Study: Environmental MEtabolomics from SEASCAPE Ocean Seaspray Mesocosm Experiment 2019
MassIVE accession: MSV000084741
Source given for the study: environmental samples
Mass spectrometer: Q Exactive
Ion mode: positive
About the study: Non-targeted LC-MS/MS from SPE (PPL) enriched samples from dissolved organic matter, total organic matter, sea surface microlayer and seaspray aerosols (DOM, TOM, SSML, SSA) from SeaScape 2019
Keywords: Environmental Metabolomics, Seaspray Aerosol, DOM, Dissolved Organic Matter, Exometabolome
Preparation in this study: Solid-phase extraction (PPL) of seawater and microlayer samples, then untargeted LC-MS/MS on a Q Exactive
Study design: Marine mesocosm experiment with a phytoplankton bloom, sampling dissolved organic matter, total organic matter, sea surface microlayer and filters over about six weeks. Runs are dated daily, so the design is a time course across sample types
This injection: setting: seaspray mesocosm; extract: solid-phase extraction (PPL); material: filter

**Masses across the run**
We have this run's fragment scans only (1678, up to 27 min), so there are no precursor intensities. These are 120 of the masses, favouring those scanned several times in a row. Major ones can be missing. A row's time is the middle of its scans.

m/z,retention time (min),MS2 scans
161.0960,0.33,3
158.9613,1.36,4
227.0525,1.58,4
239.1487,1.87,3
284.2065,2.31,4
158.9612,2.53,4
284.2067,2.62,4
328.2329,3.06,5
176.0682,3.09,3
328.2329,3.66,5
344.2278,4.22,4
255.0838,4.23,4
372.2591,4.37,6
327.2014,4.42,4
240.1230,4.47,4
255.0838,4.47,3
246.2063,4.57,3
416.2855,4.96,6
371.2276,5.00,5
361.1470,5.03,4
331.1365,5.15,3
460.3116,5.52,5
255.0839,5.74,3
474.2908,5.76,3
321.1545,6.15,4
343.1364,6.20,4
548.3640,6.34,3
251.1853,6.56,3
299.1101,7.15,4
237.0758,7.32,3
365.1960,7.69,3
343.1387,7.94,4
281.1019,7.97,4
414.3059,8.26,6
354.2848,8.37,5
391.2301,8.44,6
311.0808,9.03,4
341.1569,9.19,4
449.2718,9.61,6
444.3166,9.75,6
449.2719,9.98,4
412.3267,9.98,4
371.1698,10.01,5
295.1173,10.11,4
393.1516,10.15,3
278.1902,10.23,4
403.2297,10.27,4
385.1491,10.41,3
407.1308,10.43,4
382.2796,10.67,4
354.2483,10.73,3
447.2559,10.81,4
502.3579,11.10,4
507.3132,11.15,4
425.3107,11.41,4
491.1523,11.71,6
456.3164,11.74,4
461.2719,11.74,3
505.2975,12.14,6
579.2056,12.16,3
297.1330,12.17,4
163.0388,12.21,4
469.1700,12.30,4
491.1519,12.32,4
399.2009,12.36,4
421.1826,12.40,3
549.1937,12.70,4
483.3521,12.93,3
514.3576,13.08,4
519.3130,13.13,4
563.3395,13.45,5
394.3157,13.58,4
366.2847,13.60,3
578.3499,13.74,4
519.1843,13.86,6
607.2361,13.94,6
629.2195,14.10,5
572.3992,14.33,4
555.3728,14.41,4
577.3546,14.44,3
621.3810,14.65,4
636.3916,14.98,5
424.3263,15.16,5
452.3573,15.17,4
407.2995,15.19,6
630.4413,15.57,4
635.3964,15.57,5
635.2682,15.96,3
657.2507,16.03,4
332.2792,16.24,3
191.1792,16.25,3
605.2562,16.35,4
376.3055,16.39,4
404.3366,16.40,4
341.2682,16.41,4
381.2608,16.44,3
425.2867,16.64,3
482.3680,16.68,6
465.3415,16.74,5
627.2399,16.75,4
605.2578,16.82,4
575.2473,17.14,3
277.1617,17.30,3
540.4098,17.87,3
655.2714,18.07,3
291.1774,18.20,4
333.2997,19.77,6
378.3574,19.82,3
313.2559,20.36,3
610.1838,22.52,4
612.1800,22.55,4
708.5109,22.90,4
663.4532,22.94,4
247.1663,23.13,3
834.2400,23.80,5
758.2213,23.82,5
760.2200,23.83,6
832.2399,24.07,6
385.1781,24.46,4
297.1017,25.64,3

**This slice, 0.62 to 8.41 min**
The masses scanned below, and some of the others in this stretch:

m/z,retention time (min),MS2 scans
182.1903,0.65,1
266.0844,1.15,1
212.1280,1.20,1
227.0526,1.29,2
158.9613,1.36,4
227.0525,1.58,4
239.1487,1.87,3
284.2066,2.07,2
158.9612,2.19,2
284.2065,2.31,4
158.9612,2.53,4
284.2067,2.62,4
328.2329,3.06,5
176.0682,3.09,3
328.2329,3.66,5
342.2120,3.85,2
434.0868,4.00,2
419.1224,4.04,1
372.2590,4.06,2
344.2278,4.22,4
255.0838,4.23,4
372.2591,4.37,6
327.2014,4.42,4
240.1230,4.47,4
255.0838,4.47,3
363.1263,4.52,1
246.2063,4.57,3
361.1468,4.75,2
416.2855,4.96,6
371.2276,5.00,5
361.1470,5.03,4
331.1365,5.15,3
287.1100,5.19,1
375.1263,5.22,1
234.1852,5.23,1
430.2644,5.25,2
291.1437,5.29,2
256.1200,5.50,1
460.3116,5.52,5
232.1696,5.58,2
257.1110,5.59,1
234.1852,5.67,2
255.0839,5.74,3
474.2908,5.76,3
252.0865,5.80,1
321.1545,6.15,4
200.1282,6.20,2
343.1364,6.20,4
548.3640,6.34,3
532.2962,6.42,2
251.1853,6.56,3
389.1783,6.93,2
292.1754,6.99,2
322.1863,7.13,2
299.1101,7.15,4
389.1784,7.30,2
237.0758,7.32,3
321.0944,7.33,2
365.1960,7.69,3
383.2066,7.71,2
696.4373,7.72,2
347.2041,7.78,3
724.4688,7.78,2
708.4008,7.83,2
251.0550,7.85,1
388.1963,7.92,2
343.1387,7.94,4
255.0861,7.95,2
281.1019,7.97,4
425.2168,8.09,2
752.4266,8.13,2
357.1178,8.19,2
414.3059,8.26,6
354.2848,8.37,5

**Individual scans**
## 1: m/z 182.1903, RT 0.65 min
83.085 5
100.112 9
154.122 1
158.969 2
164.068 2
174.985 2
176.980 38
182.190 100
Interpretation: The ion is C12H24N+. A better scan would help confirm this.

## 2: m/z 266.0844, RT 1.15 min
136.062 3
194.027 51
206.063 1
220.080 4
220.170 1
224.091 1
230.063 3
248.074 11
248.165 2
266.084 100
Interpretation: The ion is C13H16NO3S+.
Annotated peaks: 194.027 C9H8NO2S+ loss of C4H8O; 230.063 C13H12NOS+ loss of 2 H2O; 248.074 C13H14NO2S+ loss of H2O; 266.084 precursor

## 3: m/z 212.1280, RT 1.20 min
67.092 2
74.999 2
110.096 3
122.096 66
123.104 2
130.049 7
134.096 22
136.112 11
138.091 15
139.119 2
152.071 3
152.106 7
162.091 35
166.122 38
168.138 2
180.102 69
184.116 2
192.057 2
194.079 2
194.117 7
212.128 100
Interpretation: C11H18NO3+; most likely C11H17NO3 as [M+H]+. No structure assigned.
Annotated peaks: 110.096 C7H12N+; 122.096 C8H12N+ loss of C3H6O3; 130.049 C5H8NO3+ loss of C6H10; 134.096 C9H12N+ loss of C2H6O3; 136.112 C9H14N+ loss of C2H4O3; 138.091 C8H12NO+ loss of C3H6O2; 152.106 C9H14NO+ loss of C2H4O2; 162.091 C10H12NO+; 166.122 C10H16NO+ loss of CH2O2; 180.102 C10H14NO2+ loss of CH4O; 194.117 C11H16NO2+ loss of H2O; 212.128 precursor

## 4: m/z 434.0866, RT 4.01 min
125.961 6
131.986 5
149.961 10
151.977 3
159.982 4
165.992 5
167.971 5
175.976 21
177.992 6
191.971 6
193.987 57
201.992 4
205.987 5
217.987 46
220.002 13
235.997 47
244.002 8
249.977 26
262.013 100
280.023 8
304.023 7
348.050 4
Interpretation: Reads as iron adduct ion (FeC16H26O10+).

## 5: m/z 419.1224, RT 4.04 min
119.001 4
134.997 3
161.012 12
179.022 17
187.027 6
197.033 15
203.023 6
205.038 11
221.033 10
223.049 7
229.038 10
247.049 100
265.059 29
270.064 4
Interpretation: Reads as metal adduct ion.

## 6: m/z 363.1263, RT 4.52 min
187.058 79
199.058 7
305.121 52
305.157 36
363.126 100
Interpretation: C13H24NaO10+; most likely C13H24O10 as [M+Na]+. No structure assigned.
Annotated peaks: 187.058 C6H12NaO5+; 199.058 C7H12NaO5+; 305.121 C11H22NaO8+ loss of C2H2O2; 363.126 precursor

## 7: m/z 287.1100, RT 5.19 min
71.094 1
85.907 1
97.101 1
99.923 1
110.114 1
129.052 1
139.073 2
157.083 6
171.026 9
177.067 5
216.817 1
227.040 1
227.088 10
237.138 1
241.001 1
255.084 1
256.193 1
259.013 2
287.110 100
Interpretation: Best ion formula, uncertain: C11H20NaO7+.
Annotated peaks: 97.101 C7H13+; 129.052 C4H10NaO3+; 139.073 C6H12NaO2+; 157.083 C6H14NaO3+; 171.026 C5H8NaO5+; 227.088 C9H16NaO5+ loss of C2H4O2; 255.084 C10H16NaO6+ loss of CH4O; 287.110 precursor

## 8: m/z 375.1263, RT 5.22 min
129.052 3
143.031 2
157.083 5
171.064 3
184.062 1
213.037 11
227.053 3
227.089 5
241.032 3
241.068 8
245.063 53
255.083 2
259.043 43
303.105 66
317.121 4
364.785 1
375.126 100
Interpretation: C14H24NaO10+; most likely C14H24O10 as [M+Na]+. No structure assigned.
Annotated peaks: 157.083 C6H14NaO3+; 213.037 C7H10NaO6+; 227.053 C8H12NaO6+; 227.089 C9H16NaO5+; 241.032 C8H10NaO7+; 241.068 C9H14NaO6+; 245.063 C8H14NaO7+; 259.043 C8H12NaO8+; 303.105 C11H20NaO8+ loss of C3H4O2; 317.121 C12H22NaO8+ loss of C2H2O2; 375.126 precursor

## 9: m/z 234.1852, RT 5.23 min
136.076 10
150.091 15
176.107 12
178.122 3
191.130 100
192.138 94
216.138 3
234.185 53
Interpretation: C15H24NO+; most likely C15H23NO as [M+H]+. No structure assigned.
Annotated peaks: 136.076 C8H10NO+ loss of C7H14; 150.091 C9H12NO+ loss of C6H12; 176.107 C11H14NO+ loss of C4H10; 191.130 C12H17NO+•; 192.138 C12H18NO+ loss of C3H6; 234.185 precursor

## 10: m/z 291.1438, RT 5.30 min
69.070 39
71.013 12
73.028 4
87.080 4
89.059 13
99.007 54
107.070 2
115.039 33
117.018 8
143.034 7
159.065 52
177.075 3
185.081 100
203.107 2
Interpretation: C13H23O7+; most likely C13H22O7 as [M+H]+. No structure assigned.
Structure candidates for C13H22O7 [M+H]+, most likely first: 23% 15-ethyl-1,4,7,10,13-pentaoxacyclohexadecane-14,16-dione, CCC1C(=O)OCCOCCOCCOCCOC1=O; 77% other
Annotated peaks: 69.070 C5H9+; 71.013 C3H3O2+; 87.080 C5H11O+; 89.059 C4H9O2+; 99.007 C4H3O3+; 115.039 C5H7O3+; 117.018 C4H5O4+; 143.034 C6H7O4+; 159.065 C7H11O4+; 185.081 C9H13O4+

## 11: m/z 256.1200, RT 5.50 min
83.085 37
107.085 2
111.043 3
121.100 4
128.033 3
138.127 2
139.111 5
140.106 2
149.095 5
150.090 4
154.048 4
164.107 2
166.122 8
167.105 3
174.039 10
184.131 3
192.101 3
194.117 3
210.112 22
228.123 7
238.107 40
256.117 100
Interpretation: Fragments with one fitting formula: 164.107 C10H14NO+, 140.106 C8H14NO+, 107.085 C8H11+, 83.085 C6H11+. No formula scored well. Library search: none.

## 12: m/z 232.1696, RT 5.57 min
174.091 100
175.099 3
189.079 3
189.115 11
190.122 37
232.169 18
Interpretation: C15H22NO+; most likely C15H21NO as [M+H]+. No structure assigned.
Annotated peaks: 174.091 C11H12NO+ loss of C4H10; 189.115 C12H15NO+•; 190.122 C12H16NO+ loss of C3H6; 232.169 precursor

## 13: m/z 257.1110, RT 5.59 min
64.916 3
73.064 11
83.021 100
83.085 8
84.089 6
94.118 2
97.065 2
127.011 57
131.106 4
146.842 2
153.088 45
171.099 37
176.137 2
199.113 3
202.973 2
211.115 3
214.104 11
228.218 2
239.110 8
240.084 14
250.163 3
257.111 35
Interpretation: C9H18N2NaO5+; most likely C9H18N2O5 as [M+Na]+. No structure assigned. Likely class: Carboxylic acids and derivatives.
Annotated peaks: 73.064 C4H9O+; 83.085 C6H11+; 127.011 C2H4N2NaO3+; 153.088 C7H14NaO2+; 171.099 C7H16NaO3+ loss of C2H2N2O2; 214.104 C8H17NNaO4+ loss of HNCO; 240.084 C9H15NNaO5+ loss of NH3; 257.111 precursor

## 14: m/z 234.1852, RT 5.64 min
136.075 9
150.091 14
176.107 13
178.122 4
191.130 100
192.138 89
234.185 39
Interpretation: C15H24NO+; most likely C15H23NO as [M+H]+. No structure assigned.
Annotated peaks: 136.075 C8H10NO+ loss of C7H14; 150.091 C9H12NO+ loss of C6H12; 176.107 C11H14NO+ loss of C4H10; 191.130 C12H17NO+•; 192.138 C12H18NO+ loss of C3H6; 234.185 precursor

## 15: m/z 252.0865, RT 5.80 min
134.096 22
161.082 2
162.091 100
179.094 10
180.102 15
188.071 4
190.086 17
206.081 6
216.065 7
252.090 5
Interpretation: C12H14NO5+; most likely C12H13NO5 as [M+H]+. No structure assigned.
Annotated peaks: 134.096 C9H12N+; 162.091 C10H12NO+ loss of C2H2O4; 180.102 C10H14NO2+ loss of C2O3; 190.086 C11H12NO2+ loss of CH2O3; 206.081 C11H12NO3+ loss of CH2O2; 216.065 C12H10NO3+ loss of 2 H2O

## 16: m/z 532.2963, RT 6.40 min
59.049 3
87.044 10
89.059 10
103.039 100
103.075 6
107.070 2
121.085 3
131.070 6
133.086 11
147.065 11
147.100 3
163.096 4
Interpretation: C22H46NO13+; most likely C22H42O13 as [M+NH4]+. No structure assigned. Likely class: Carboxylic acids and derivatives.
Structure candidates for C22H42O13 [M+NH4]+, most likely first: 21% COC(=O)CCOCCOCCOCCOCCOCCOCCOCCOCCOCC(=O)O; 18% O=CCOCCOCCOCCOCCOCCOCCOCCOCCOCCOCC(=O)O; 6% COC(=O)COCCOCCOCCOCCOCCOCCOCCOCCOCC(=O)OC; 6% CC(=O)OCCOCCOCCOCCOCCOCCOCCOCCOCCOCC(=O)O; 49% other
Annotated peaks: 87.044 C4H7O2+; 89.059 C4H9O2+; 103.039 C4H7O3+; 103.075 C5H11O2+; 131.070 C6H11O3+; 133.086 C6H13O3+; 147.065 C6H11O4+

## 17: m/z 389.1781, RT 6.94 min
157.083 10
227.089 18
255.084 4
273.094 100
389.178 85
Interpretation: C16H30NaO9+; most likely C16H30O9 as [M+Na]+. No structure assigned. Likely class: Hydroxy acids and derivatives.
Structure candidates for C16H30O9 [M+Na]+, most likely first: 14% CCOCCOCCOC(=O)CC(O)C(=O)OCCOCCOCC (in silico); 4% CCOCCOCCOC(=O)COCC(=O)OCCOCCOCC; 82% other
Annotated peaks: 157.083 C6H14NaO3+; 227.089 C9H16NaO5+; 255.084 C10H16NaO6+; 273.094 C10H18NaO7+; 389.178 precursor

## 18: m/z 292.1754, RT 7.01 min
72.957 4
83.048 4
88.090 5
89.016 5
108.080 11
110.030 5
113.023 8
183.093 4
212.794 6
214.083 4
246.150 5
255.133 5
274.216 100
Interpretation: No formula scored well. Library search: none.

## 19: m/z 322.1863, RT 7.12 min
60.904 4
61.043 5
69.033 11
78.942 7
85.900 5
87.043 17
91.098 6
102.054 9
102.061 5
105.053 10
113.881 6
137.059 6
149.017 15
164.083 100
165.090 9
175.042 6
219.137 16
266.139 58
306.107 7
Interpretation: Fragments with one fitting formula: 102.054 C4H8NO2+. Tentative formulas, best first: C14H28NO7+, score 0.31. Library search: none.

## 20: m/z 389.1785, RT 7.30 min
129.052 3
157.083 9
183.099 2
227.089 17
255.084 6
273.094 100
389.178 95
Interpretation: C16H30NaO9+; most likely C16H30O9 as [M+Na]+. No structure assigned.
Structure candidates for C16H30O9 [M+Na]+, most likely first: 14% CCOCCOCCOC(=O)CC(O)C(=O)OCCOCCOCC (in silico); 4% CCOCCOCCOC(=O)COCC(=O)OCCOCCOCC; 82% other
Annotated peaks: 157.083 C6H14NaO3+; 227.089 C9H16NaO5+; 255.084 C10H16NaO6+; 273.094 C10H18NaO7+; 389.178 precursor

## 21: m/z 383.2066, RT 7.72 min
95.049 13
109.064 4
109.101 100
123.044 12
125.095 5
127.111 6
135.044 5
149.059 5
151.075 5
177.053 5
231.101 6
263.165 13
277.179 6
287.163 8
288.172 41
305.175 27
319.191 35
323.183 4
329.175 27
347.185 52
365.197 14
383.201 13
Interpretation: The ion is C20H31O7+.
Annotated peaks: 95.049 C6H7O+; 109.064 C7H9O+; 109.101 C8H13+; 123.044 C7H7O2+; 125.095 C8H13O+; 127.111 C8H15O+; 135.044 C8H7O2+; 149.059 C9H9O2+; 151.075 C9H11O2+; 277.179 C17H25O3+; 287.163 C18H23O3+; 288.172 C18H24O3+•; 305.175 C18H25O4+ loss of C2H6O3; 319.191 C19H27O4+ loss of CH2O2 + H2O; 329.175 C20H25O4+ loss of 3 H2O; 347.185 C20H27O5+ loss of 2 H2O; 365.197 C20H29O6+ loss of H2O

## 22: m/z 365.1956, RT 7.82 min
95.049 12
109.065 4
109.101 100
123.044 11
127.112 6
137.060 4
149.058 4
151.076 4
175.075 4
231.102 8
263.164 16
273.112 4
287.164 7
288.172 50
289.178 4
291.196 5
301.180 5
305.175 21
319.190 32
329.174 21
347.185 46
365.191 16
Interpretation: C20H29O6+; most likely C20H28O6 as [M+H]+. No structure assigned.
Annotated peaks: 95.049 C6H7O+; 109.065 C7H9O+; 109.101 C8H13+; 123.044 C7H7O2+; 127.112 C8H15O+; 137.060 C8H9O2+; 151.076 C9H11O2+; 175.075 C11H11O2+; 231.102 C14H15O3+; 263.164 C16H23O3+; 287.164 C18H23O3+ loss of C2H6O3; 288.172 C18H24O3+•; 291.196 C18H27O3+ loss of C2H2O3; 301.180 C19H25O3+ loss of CH2O2 + H2O; 305.175 C18H25O4+ loss of C2H4O2; 319.190 C19H27O4+ loss of CH2O2; 329.174 C20H25O4+ loss of 2 H2O; 347.185 C20H27O5+ loss of H2O

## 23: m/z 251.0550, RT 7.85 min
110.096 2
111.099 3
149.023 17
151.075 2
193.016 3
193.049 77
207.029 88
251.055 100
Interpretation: C12H11O6+; most likely C12H10O6 as [M+H]+. No structure assigned.
Structure candidates for C12H10O6 [M+H]+, most likely first: 7% 4,5-dimethoxy-[1,3]dioxolo[4,5-f]chromen-7-one, COc1c2c(c3ccc(=O)oc3c1OC)OCO2; 5% 4,5-dimethoxy-[1,3]dioxolo[4,5-h]chromen-8-one, COc1c2c(c3oc(=O)ccc3c1OC)OCO2; 88% other
Annotated peaks: 149.023 C8H5O3+; 193.049 C10H9O4+ loss of C2H2O2; 207.029 C10H7O5+ loss of C2H4O; 251.055 precursor

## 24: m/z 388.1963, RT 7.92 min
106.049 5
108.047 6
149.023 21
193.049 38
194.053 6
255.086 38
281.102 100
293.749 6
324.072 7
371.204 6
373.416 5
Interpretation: Fragments with one fitting formula: 106.049 C3H8NO3+. Tentative formulas, best first: C18H30NO8+, score 0.40. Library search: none.

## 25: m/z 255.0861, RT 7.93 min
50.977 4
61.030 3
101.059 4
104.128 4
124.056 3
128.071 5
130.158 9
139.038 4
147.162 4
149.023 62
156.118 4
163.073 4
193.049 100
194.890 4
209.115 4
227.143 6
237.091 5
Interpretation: Tentative formulas, best first: C12H15O6+, score 0.82. If right, neutral C12H14O6, [M+H]+. Assuming C12H15O6+: fragments: 193.049 C10H9O4+, 149.023 C8H5O3+. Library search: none.

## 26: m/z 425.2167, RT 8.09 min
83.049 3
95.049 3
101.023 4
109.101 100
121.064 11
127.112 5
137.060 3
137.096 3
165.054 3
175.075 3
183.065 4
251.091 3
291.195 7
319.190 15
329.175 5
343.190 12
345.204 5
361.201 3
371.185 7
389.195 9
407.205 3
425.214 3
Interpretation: The ion is C22H33O8+.
Annotated peaks: 101.023 C4H5O3+; 109.101 C8H13+; 121.064 C8H9O+; 127.112 C8H15O+; 183.065 C9H11O4+; 291.195 C18H27O3+; 319.190 C19H27O4+; 329.175 C20H25O4+; 343.190 C21H27O4+; 371.185 C22H27O5+ loss of 3 H2O; 389.195 C22H29O6+ loss of 2 H2O; 425.214 precursor

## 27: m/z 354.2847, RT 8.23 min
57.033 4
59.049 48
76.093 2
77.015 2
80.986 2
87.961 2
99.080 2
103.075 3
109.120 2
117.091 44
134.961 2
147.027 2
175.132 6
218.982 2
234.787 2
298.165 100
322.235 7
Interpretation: Best ion formula, uncertain: C17H40NO6+. A better scan would help confirm this. Some main peaks are unassigned, so the spectrum may be mixed.

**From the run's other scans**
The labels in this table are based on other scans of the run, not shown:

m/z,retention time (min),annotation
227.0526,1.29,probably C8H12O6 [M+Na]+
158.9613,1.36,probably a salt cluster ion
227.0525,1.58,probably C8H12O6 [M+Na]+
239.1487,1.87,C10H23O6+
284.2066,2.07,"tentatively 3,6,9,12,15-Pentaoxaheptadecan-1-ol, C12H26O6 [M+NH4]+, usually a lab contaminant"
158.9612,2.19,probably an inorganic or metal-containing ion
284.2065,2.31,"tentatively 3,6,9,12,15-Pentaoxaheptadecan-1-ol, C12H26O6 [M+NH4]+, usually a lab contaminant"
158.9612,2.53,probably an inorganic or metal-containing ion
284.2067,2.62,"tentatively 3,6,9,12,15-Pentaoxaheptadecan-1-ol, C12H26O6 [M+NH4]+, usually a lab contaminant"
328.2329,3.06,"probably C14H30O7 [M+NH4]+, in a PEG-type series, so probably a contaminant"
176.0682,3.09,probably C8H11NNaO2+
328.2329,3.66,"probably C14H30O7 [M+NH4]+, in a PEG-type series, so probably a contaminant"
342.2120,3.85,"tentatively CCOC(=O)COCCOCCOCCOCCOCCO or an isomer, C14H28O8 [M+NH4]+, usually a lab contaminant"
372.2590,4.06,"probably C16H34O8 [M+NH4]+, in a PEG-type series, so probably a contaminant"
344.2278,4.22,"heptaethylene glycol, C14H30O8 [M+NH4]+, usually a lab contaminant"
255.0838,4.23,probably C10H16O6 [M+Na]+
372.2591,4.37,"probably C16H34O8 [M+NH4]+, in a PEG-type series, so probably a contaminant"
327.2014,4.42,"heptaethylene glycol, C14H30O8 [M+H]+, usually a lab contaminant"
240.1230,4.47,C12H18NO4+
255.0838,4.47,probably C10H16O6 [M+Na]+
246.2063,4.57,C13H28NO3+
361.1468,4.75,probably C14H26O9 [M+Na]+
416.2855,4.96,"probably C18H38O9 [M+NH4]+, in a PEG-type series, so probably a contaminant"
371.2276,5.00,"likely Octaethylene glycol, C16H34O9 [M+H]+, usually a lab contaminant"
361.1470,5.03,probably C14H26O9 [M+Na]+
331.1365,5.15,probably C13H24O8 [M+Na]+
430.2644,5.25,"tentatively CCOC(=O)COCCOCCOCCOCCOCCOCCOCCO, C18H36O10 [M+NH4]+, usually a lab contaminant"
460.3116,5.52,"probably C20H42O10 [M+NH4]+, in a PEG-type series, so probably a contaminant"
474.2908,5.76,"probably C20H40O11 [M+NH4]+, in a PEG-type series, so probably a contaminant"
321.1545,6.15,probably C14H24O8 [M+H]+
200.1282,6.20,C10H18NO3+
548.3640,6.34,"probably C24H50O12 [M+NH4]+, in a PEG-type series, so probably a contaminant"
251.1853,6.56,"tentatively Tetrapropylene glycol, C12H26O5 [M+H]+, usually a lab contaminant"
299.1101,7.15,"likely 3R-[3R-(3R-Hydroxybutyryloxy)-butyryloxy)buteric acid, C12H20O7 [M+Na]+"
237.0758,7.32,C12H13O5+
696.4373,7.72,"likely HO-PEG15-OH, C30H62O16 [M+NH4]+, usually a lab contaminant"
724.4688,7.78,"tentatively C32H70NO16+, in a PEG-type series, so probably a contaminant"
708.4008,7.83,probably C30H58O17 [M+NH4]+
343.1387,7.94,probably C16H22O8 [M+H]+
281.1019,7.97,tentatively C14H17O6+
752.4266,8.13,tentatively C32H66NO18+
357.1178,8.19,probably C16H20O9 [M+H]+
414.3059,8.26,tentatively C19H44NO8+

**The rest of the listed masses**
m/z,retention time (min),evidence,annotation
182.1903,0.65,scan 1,probably C12H24N+
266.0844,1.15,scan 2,C13H16NO3S+
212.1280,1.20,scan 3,probably C11H17NO3 [M+H]+
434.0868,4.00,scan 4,probably an iron adduct ion
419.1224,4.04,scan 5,probably a metal adduct ion
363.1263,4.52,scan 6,probably C13H24O10 [M+Na]+
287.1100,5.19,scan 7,tentatively C11H20NaO7+
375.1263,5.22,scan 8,probably C14H24O10 [M+Na]+
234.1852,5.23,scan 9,probably C15H23NO [M+H]+
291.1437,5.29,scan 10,probably C13H22O7 [M+H]+
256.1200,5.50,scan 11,unassigned
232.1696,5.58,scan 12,probably C15H21NO [M+H]+
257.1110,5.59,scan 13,probably C9H18N2O5 [M+Na]+
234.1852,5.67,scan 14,probably C15H23NO [M+H]+
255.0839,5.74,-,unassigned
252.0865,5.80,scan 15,probably C12H13NO5 [M+H]+
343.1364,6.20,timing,probably [M+Na]+ of the molecule that gives 321.1545 (C14H24O8)
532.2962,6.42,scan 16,probably C22H42O13 [M+NH4]+
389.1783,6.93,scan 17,probably C16H30O9 [M+Na]+
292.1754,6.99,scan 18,unassigned
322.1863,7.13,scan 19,unassigned
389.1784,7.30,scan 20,probably C16H30O9 [M+Na]+
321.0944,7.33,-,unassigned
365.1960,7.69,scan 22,probably C20H28O6 [M+H]+
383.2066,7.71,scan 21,C20H31O7+
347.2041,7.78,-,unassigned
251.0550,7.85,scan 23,probably C12H10O6 [M+H]+
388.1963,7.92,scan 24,unassigned
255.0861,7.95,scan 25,unassigned
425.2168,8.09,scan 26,C22H33O8+
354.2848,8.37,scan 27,tentatively C17H40NO6+ (the spectrum may be mixed)

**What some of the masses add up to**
- At 6.15 min, 2 masses probably come from one molecule, C14H24O8: 321.1545 [M+H]+ and 343.1364 [M+Na]+.